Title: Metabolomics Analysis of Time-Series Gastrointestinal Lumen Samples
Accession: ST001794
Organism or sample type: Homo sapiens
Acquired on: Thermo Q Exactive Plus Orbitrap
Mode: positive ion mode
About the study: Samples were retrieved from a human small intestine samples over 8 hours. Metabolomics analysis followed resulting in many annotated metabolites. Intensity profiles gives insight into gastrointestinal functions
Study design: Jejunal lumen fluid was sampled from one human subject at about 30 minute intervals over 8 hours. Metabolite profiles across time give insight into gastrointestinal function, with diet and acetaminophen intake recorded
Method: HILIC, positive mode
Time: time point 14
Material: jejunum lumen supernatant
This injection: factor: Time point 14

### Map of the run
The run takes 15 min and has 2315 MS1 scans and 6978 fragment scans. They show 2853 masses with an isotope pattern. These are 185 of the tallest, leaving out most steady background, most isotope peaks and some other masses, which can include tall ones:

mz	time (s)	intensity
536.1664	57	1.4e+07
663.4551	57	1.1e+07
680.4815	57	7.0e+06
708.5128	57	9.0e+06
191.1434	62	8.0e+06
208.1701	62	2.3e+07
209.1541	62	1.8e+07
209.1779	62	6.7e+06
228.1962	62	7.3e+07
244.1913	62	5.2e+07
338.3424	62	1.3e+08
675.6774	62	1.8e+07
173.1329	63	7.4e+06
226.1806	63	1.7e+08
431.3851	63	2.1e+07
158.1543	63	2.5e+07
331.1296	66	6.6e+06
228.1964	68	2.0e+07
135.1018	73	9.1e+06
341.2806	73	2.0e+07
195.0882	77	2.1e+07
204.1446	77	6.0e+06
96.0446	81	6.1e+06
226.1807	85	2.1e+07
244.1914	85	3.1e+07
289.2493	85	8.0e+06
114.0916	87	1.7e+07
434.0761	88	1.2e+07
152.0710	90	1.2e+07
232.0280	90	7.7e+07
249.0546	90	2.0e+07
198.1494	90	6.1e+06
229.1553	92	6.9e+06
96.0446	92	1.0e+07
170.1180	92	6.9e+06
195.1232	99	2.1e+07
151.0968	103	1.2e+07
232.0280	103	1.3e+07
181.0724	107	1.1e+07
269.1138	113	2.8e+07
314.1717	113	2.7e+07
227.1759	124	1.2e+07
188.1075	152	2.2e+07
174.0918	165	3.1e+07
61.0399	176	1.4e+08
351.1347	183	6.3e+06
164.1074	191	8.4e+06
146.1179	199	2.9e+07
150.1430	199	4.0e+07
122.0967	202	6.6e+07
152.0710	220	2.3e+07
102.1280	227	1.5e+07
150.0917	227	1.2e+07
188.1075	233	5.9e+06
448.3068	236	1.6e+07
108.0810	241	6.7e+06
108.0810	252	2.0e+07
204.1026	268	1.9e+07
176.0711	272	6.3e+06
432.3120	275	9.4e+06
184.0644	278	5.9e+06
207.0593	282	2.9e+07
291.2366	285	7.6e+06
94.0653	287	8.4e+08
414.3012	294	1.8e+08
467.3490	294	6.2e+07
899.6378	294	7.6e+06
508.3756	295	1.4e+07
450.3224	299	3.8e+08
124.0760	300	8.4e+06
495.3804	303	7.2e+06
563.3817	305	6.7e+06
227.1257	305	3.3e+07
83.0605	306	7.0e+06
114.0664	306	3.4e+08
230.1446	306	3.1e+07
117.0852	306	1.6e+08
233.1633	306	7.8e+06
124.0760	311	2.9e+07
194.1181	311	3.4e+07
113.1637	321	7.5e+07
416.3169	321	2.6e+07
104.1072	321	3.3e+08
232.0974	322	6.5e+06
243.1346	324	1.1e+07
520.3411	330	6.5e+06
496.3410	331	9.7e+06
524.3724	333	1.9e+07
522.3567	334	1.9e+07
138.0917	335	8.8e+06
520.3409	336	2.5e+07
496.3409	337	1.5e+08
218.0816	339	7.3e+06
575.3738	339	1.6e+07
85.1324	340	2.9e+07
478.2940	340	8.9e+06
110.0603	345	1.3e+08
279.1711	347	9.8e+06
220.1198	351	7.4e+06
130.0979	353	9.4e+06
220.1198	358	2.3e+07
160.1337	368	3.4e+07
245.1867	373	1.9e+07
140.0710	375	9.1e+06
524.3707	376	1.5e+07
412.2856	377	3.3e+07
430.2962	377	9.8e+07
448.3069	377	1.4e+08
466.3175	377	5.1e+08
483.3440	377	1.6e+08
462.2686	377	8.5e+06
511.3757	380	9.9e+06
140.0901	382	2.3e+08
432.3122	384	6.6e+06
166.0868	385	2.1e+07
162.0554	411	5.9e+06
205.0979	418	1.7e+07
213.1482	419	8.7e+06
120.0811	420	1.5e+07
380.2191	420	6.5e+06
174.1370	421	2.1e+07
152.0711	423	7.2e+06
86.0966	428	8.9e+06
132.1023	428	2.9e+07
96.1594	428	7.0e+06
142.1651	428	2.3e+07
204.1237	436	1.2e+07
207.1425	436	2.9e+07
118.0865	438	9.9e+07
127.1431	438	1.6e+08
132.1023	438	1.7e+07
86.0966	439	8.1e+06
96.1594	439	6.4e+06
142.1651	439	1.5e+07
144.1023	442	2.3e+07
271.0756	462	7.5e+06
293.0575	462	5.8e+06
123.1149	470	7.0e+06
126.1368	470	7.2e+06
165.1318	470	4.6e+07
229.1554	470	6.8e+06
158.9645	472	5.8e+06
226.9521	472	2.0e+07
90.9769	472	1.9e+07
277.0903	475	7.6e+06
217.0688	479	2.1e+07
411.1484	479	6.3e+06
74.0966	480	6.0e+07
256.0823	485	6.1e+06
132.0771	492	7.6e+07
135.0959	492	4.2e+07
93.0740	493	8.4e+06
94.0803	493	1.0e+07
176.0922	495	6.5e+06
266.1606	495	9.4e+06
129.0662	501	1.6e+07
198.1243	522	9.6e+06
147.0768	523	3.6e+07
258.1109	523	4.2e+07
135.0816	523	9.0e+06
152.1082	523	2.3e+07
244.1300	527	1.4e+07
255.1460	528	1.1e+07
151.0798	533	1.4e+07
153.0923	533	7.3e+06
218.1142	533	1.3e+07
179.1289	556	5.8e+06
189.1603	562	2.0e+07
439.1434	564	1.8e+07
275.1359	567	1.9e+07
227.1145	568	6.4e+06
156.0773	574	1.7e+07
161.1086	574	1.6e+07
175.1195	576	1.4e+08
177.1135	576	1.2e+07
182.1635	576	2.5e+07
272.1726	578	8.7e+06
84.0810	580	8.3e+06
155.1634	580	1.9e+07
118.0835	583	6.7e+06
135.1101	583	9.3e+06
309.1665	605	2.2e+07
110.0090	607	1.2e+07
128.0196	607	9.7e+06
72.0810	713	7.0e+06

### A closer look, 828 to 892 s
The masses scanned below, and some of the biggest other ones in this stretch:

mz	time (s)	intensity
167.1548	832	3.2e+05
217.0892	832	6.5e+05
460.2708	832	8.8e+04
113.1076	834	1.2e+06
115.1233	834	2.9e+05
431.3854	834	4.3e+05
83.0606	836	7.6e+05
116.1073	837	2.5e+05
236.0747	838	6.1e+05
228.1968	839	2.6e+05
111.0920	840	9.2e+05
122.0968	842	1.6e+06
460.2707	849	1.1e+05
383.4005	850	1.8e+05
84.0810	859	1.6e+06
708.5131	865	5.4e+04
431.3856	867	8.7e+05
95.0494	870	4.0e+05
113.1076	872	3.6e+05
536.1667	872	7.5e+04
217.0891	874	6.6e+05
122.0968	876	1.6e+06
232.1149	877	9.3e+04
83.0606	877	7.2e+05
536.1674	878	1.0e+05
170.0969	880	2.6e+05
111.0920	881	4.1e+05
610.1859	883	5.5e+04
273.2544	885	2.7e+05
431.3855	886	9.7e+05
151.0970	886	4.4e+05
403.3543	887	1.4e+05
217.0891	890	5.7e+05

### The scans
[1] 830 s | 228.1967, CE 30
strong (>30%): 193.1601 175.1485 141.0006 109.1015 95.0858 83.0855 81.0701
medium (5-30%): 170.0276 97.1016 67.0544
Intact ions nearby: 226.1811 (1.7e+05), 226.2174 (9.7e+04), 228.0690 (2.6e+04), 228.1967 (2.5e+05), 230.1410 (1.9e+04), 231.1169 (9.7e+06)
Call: The ion is C13H26NO2+.
Peaks: m/z 67.0544 C5H7+; m/z 81.0701 C6H9+; m/z 83.0855 C6H11+; m/z 95.0858 C7H11+; m/z 97.1016 C7H13+; m/z 109.1015 C8H13+; m/z 175.1485 C13H19+ (2 H2O + NH3 lost); m/z 193.1601 C13H21O+ (H2O + NH3 lost)

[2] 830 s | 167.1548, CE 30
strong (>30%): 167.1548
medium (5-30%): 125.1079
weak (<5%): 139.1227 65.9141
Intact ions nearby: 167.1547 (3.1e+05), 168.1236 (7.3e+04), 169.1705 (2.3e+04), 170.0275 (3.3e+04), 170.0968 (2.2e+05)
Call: The ion is C10H19N2+.
Peaks: m/z 125.1079 C7H13N2+ (C3H6 lost); m/z 139.1227 C8H15N2+ (C2H4 lost); m/z 167.1548 precursor

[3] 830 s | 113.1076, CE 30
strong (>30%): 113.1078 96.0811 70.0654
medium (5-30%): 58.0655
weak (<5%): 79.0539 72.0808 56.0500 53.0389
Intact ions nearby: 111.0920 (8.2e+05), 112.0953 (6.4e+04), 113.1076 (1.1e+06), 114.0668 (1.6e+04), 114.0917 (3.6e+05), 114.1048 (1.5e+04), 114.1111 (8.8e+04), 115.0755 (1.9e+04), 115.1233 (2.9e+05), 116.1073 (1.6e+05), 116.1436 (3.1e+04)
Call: The ion is C6H13N2+.
Peaks: m/z 58.0655 C3H8N+ (C3H5N lost); m/z 70.0654 C4H8N+ (C2H5N lost); m/z 72.0808 C4H10N+ (C2H3N lost); m/z 96.0811 C6H10N+ (NH3 lost); m/z 113.1078 precursor

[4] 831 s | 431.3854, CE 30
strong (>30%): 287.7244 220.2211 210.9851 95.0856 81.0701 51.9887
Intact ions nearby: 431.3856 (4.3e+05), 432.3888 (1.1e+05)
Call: Ion formula probably C24H51N2O4+. This scan alone may not settle the call. Some main peaks are unassigned, so the spectrum may be mixed.

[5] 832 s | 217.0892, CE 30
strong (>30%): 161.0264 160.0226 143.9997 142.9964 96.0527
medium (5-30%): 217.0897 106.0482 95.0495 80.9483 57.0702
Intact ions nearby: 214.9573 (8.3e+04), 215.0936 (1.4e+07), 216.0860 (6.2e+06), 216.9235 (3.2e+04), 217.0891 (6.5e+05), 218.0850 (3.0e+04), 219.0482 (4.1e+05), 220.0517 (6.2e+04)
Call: Neutral losses: C4H8 to 161.0264. Small ions: 95.0495 C6H7O+, 57.0702 C4H9+. No formula scored well. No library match.

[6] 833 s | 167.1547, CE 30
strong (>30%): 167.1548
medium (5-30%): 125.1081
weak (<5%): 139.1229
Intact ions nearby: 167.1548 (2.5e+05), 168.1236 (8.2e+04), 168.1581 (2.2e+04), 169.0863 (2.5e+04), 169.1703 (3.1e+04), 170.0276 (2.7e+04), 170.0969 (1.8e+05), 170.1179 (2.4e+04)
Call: The ion is C10H19N2+.
Peaks: m/z 125.1081 C7H13N2+ (C3H6 lost); m/z 139.1229 C8H15N2+ (C2H4 lost); m/z 167.1548 precursor

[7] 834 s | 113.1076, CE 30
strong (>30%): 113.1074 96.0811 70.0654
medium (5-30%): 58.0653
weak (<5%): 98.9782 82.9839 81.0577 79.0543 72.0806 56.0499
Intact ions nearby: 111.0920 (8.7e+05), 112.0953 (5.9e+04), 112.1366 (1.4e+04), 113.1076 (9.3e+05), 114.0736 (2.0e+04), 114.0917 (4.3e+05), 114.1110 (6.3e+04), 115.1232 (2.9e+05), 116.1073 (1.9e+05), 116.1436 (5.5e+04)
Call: The ion is C6H13N2+.
Peaks: m/z 58.0653 C3H8N+ (C3H5N lost); m/z 70.0654 C4H8N+ (C2H5N lost); m/z 96.0811 C6H10N+ (NH3 lost); m/z 113.1074 precursor

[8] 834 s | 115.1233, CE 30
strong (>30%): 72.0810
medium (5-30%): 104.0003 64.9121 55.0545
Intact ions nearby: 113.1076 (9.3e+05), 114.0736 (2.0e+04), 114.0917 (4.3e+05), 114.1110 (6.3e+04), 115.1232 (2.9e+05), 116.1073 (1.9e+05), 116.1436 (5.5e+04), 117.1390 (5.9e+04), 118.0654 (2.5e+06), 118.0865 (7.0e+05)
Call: Likely formula C6H14N2 ([M+H]+, ion C6H15N2+).
Peaks: m/z 55.0545 C4H7+ (C2H8N2 lost); m/z 72.0810 C4H10N+ (C2H5N lost)

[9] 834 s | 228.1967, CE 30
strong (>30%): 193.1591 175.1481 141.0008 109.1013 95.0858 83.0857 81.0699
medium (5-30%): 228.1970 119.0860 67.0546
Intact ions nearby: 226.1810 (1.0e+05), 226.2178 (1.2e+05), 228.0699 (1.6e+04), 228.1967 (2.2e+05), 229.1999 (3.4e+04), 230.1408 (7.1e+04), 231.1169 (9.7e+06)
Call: The ion is C13H26NO2+.
Peaks: m/z 67.0546 C5H7+; m/z 81.0699 C6H9+; m/z 83.0857 C6H11+; m/z 95.0858 C7H11+; m/z 109.1013 C8H13+; m/z 119.0860 C9H11+; m/z 175.1481 C13H19+ (2 H2O + NH3 lost); m/z 193.1591 C13H21O+ (H2O + NH3 lost); m/z 228.1970 precursor

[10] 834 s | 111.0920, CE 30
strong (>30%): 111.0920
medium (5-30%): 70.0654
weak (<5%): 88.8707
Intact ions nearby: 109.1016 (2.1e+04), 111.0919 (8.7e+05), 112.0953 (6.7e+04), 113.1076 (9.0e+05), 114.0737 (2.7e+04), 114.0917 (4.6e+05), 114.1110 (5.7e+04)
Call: The ion is C6H11N2+. This scan alone may not settle the call.
Peaks: m/z 70.0654 C4H8N+ (C2H3N lost); m/z 111.0920 precursor

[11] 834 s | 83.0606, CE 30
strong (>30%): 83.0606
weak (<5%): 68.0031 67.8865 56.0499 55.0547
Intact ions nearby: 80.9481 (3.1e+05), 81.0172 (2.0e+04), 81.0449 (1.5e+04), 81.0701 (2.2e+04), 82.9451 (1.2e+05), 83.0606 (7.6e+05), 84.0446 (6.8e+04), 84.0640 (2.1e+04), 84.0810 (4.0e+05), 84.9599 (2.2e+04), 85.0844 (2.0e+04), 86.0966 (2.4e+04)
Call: Likely formula C4H6N2 ([M+H]+, ion C4H7N2+).
Structure candidates for C4H6N2 [M+H]+, most likely first: Fomepizole, Cc1cn[nH]c1 (0.33); 1-Methylimidazole, Cn1ccnc1 (0.08); 4-methylimidazole, Cc1cnc[nH]1 (0.06); not listed (0.53)
Peaks: m/z 56.0499 C3H6N+ (HCN lost); m/z 83.0606 precursor

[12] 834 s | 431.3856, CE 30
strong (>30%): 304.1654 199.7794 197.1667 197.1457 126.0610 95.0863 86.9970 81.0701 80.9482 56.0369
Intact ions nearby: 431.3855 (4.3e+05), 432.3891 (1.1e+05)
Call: Ion formula probably C24H51N2O4+. This scan alone may not settle the call. Some main peaks are unassigned, so the spectrum may be mixed.

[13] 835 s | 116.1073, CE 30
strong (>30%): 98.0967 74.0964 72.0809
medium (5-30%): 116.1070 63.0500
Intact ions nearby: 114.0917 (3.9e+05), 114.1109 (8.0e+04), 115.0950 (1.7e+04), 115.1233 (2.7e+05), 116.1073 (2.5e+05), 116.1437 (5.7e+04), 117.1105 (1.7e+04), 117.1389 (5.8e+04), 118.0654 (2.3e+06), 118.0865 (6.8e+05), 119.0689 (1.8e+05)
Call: The ion is C6H14NO+.
Peaks: m/z 72.0809 C4H10N+ (C2H4O lost); m/z 74.0964 C4H12N+ (C2H2O lost); m/z 98.0967 C6H12N+ (H2O lost); m/z 116.1070 precursor

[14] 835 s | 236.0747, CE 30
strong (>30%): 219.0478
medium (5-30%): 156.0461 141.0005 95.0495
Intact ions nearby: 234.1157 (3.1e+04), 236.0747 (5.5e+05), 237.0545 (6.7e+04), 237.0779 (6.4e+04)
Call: Best structure, with high confidence: Diphenylsulfone, O=S(=O)(c1ccccc1)c1ccccc1 (C12H10O2S, [M+NH4]+). Likely class: Benzene and substituted derivatives.
Structure candidates for C12H10O2S [M+NH4]+, most likely first: Diphenylsulfone, O=S(=O)(c1ccccc1)c1ccccc1 (0.95); not listed (0.05)
Peaks: m/z 95.0495 C6H7O+; m/z 141.0005 C6H5O2S+ (piece *S(=O)(=O)c1ccccc1); m/z 219.0478 C12H11O2S+ (NH3 lost)

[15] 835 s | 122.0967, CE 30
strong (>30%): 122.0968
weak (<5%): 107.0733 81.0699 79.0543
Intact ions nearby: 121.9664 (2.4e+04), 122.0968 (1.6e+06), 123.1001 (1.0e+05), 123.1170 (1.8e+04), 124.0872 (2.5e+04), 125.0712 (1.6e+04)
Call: The ion is C8H12N+.
Peaks: m/z 79.0543 C6H7+ (C2H5N lost); m/z 81.0699 C6H9+ (C2H3N lost); m/z 107.0733 C7H9N+•; m/z 122.0968 precursor

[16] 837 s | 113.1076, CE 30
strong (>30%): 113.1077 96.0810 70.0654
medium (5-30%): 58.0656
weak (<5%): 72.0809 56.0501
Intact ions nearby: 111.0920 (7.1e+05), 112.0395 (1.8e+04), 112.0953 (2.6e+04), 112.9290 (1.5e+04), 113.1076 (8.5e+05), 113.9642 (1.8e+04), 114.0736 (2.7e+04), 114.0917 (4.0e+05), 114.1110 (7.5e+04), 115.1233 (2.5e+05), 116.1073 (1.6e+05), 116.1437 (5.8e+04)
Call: Likely formula C6H12N2 ([M+H]+, ion C6H13N2+).
Peaks: m/z 58.0656 C3H8N+ (C3H5N lost); m/z 70.0654 C4H8N+ (C2H5N lost); m/z 96.0810 C6H10N+ (NH3 lost); m/z 113.1077 precursor

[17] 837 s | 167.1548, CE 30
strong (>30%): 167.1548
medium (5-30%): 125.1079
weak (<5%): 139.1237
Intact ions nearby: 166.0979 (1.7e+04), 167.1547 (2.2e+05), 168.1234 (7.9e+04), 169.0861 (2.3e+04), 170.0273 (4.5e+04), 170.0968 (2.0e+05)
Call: The ion is C10H19N2+.
Peaks: m/z 125.1079 C7H13N2+ (C3H6 lost); m/z 139.1237 C8H15N2+ (C2H4 lost); m/z 167.1548 precursor

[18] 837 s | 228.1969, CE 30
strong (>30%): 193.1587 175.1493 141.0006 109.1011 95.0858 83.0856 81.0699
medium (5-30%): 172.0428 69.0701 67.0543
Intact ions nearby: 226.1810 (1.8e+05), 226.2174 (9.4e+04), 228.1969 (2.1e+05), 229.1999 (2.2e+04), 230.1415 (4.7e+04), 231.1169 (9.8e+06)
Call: The ion is C13H26NO2+.
Peaks: m/z 67.0543 C5H7+; m/z 69.0701 C5H9+; m/z 81.0699 C6H9+; m/z 83.0856 C6H11+; m/z 95.0858 C7H11+; m/z 109.1011 C8H13+; m/z 175.1493 C13H19+ (2 H2O + NH3 lost); m/z 193.1587 C13H21O+ (H2O + NH3 lost)

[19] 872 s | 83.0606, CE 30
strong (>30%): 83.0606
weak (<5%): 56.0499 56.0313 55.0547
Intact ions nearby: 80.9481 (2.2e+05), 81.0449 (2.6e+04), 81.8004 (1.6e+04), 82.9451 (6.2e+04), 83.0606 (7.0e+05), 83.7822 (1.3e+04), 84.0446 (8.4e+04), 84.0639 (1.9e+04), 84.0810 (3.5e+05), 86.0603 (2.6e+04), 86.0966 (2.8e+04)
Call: Likely formula C4H6N2 ([M+H]+, ion C4H7N2+).

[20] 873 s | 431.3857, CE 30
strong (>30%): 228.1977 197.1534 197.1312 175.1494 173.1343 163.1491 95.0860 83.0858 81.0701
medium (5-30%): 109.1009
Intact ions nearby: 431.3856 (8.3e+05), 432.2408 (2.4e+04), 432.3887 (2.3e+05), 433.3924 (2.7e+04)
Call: Small ions: 163.1491 C12H19+, 95.0860 C7H11+, 83.0858 C6H11+, 81.0701 C6H9+. No formula scored well. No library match.

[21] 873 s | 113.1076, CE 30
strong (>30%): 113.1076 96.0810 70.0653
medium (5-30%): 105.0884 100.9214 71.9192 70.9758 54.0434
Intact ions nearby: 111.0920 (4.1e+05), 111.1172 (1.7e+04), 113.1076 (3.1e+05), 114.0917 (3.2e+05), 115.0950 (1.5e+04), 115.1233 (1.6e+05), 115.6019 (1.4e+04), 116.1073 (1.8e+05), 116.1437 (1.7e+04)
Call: Likely formula C6H12N2 ([M+H]+, ion C6H13N2+).
Peaks: m/z 70.0653 C4H8N+ (C2H5N lost); m/z 96.0810 C6H10N+ (NH3 lost); m/z 113.1076 precursor

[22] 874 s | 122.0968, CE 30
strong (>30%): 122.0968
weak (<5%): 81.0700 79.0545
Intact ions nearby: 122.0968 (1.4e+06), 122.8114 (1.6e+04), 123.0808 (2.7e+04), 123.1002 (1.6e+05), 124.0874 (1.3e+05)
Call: The ion is C8H12N+. This scan alone may not settle the call.
Peaks: m/z 79.0545 C6H7+ (C2H5N lost); m/z 81.0700 C6H9+ (C2H3N lost); m/z 122.0968 precursor

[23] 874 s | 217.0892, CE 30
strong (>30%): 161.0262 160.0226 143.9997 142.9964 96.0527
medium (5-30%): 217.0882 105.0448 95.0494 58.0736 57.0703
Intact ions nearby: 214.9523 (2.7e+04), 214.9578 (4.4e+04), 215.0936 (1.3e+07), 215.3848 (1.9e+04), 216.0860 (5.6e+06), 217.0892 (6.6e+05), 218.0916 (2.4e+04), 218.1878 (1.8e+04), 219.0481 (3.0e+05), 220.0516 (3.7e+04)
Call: Likely magnesium adduct ion: MgC4H16N3O4Na+.

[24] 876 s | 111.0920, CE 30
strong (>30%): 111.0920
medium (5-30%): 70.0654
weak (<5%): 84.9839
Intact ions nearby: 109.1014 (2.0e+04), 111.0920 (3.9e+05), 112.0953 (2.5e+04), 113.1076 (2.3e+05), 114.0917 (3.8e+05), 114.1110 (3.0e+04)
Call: The ion is C6H11N2+. This scan alone may not settle the call.
Peaks: m/z 70.0654 C4H8N+ (C2H3N lost); m/z 111.0920 precursor

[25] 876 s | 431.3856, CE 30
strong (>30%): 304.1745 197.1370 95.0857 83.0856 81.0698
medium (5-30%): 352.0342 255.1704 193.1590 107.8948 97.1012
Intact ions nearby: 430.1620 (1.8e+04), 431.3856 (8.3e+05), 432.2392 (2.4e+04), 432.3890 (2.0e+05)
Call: Small ions: 97.1012 C7H13+, 95.0857 C7H11+, 83.0856 C6H11+, 81.0698 C6H9+. No formula scored well. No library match.

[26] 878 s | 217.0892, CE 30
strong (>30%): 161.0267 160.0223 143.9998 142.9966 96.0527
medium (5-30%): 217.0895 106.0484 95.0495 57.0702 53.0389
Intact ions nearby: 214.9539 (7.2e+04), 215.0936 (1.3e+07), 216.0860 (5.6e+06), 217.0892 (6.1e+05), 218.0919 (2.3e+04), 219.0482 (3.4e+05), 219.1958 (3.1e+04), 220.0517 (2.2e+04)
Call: Likely magnesium adduct ion: MgC4H16N3O4Na+.

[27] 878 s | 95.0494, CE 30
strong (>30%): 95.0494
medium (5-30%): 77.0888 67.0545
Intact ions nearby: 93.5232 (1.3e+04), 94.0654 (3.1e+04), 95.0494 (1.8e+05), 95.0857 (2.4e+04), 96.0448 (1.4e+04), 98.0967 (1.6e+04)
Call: [M+H]+ of C6H6O; best candidate, uncertain: Phenol, Oc1ccccc1. This scan alone may not settle the call.
Structure candidates for C6H6O [M+H]+, most likely first: Phenol, Oc1ccccc1 (0.64); bicyclo[2.2.0]hex-5-en-2-one, O=C1CC2C=CC12 (0.03); not listed (0.33)
Peaks: m/z 67.0545 C5H7+ (CO lost); m/z 95.0494 precursor

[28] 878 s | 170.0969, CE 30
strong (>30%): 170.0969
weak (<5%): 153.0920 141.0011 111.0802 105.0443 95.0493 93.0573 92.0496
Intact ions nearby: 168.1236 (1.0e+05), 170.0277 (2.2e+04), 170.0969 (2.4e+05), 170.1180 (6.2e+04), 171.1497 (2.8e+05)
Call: The ion is C12H12N+.

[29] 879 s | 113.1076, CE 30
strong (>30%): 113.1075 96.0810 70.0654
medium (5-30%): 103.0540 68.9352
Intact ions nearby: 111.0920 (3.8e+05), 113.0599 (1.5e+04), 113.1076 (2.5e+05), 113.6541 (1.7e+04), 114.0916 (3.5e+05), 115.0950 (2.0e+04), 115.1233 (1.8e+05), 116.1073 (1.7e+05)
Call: Likely formula C6H12N2 ([M+H]+, ion C6H13N2+).
Peaks: m/z 70.0654 C4H8N+ (C2H5N lost); m/z 96.0810 C6H10N+ (NH3 lost); m/z 113.1075 precursor

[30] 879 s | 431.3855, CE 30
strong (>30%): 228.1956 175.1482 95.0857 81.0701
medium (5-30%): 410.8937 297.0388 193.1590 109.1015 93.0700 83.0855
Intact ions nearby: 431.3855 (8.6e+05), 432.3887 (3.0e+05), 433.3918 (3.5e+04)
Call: Small ions: 109.1015 C8H13+, 95.0857 C7H11+, 93.0700 C7H9+, 83.0855 C6H11+, 81.0701 C6H9+. No formula scored well. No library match.

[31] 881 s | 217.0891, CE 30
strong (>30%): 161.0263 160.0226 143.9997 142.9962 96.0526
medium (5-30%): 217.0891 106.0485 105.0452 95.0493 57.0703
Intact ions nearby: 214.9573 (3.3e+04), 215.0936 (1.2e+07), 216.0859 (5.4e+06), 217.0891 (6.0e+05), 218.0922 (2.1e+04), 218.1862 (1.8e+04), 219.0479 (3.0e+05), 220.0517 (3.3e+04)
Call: Likely magnesium adduct ion: MgC4H16N3O4Na+.

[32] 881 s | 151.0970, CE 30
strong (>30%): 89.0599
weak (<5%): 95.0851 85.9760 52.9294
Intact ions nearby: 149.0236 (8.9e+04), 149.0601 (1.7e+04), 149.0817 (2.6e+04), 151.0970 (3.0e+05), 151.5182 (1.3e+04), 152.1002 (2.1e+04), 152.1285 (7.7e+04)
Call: Likely formula C6H14O4 ([M+H]+, ion C6H15O4+).
Structure candidates for C6H14O4 [M+H]+, most likely first: Triethylene glycol, OCCOCCOCCO (0.41); not listed (0.59)
Peaks: m/z 89.0599 C4H9O2+ (C2H6O2 lost)

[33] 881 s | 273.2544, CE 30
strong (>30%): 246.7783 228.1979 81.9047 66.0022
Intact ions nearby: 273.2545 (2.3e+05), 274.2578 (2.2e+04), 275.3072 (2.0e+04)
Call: Ion formula probably C15H33N2O2+. This scan alone may not settle the call. Some main peaks are unassigned, so the spectrum may be mixed.

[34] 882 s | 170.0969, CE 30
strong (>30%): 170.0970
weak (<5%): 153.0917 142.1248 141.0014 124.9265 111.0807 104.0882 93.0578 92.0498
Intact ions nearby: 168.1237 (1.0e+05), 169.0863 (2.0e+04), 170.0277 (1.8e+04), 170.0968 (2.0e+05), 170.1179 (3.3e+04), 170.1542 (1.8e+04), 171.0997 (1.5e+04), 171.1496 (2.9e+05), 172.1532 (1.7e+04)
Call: The ion is C12H12N+.

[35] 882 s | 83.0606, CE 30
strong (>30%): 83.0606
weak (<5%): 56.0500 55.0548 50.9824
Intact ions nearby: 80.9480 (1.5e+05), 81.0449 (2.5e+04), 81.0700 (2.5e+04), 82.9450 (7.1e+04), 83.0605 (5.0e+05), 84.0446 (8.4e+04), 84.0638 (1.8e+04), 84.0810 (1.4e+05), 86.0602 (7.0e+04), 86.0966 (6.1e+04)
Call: Likely formula C4H6N2 ([M+H]+, ion C4H7N2+).
Structure candidates for C4H6N2 [M+H]+, most likely first: Fomepizole, Cc1cn[nH]c1 (0.33); 1-Methylimidazole, Cn1ccnc1 (0.05); 4-methylimidazole, Cc1cnc[nH]1 (0.05); not listed (0.57)
Peaks: m/z 56.0500 C3H6N+ (HCN lost); m/z 83.0606 precursor

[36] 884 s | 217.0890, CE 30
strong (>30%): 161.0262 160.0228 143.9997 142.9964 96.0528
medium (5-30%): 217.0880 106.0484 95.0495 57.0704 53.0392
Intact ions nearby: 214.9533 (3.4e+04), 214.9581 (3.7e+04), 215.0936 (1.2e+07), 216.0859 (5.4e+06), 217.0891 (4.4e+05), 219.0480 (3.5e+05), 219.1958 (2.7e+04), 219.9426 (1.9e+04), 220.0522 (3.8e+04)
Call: Likely magnesium adduct ion: MgC4H16N3O4Na+.

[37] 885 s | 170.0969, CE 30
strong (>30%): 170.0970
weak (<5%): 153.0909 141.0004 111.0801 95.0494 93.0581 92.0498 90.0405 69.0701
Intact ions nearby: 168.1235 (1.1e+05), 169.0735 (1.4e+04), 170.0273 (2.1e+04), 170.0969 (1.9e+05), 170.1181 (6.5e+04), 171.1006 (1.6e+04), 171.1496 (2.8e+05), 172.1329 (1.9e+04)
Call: The ion is C12H12N+.

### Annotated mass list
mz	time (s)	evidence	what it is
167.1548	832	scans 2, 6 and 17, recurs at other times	C10H19N2+ (perhaps background, or a peak's tail)
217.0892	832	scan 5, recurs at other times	unknown (perhaps background, or a peak's tail)
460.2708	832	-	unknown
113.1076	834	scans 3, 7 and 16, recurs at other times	probably C6H12N2 [M+H]+ (perhaps background, or a peak's tail)
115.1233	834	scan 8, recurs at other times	probably C6H14N2 [M+H]+ (perhaps background, or a peak's tail)
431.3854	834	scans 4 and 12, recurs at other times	tentatively C24H51N2O4+ (the spectrum may be mixed) (perhaps background, or a peak's tail)
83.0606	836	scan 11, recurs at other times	probably C4H6N2 [M+H]+ (perhaps background, or a peak's tail)
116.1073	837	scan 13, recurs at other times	C6H14NO+ (perhaps background, or a peak's tail)
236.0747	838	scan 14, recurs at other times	Diphenylsulfone, C12H10O2S [M+NH4]+, usually a lab contaminant (perhaps background, or a peak's tail)
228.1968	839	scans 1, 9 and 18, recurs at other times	C13H26NO2+ (perhaps background, or a peak's tail)
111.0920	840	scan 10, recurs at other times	probably C6H11N2+ (perhaps background, or a peak's tail)
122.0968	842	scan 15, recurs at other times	C8H12N+ (perhaps background, or a peak's tail)
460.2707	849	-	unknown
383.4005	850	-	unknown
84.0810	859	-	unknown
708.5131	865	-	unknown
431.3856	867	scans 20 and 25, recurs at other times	unknown (perhaps background, or a peak's tail)
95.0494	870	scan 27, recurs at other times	tentatively Phenol, C6H6O [M+H]+ (perhaps background, or a peak's tail)
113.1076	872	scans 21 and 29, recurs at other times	probably C6H12N2 [M+H]+ (perhaps background, or a peak's tail)
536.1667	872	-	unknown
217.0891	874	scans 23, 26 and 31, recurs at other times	probably a magnesium adduct ion (perhaps background, or a peak's tail)
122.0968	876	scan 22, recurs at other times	probably C8H12N+ (perhaps background, or a peak's tail)
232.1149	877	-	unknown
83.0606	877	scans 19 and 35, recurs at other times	probably C4H6N2 [M+H]+ (perhaps background, or a peak's tail)
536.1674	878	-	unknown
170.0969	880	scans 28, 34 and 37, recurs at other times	probably C12H12N+ (perhaps background, or a peak's tail)
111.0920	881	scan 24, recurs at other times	probably C6H11N2+ (perhaps background, or a peak's tail)
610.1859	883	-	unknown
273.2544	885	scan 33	tentatively C15H33N2O2+ (the spectrum may be mixed)
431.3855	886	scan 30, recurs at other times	unknown (perhaps background, or a peak's tail)
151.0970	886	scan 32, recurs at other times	probably C6H14O4 [M+H]+ (perhaps background, or a peak's tail)
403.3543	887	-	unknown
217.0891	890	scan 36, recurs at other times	probably a magnesium adduct ion (perhaps background, or a peak's tail)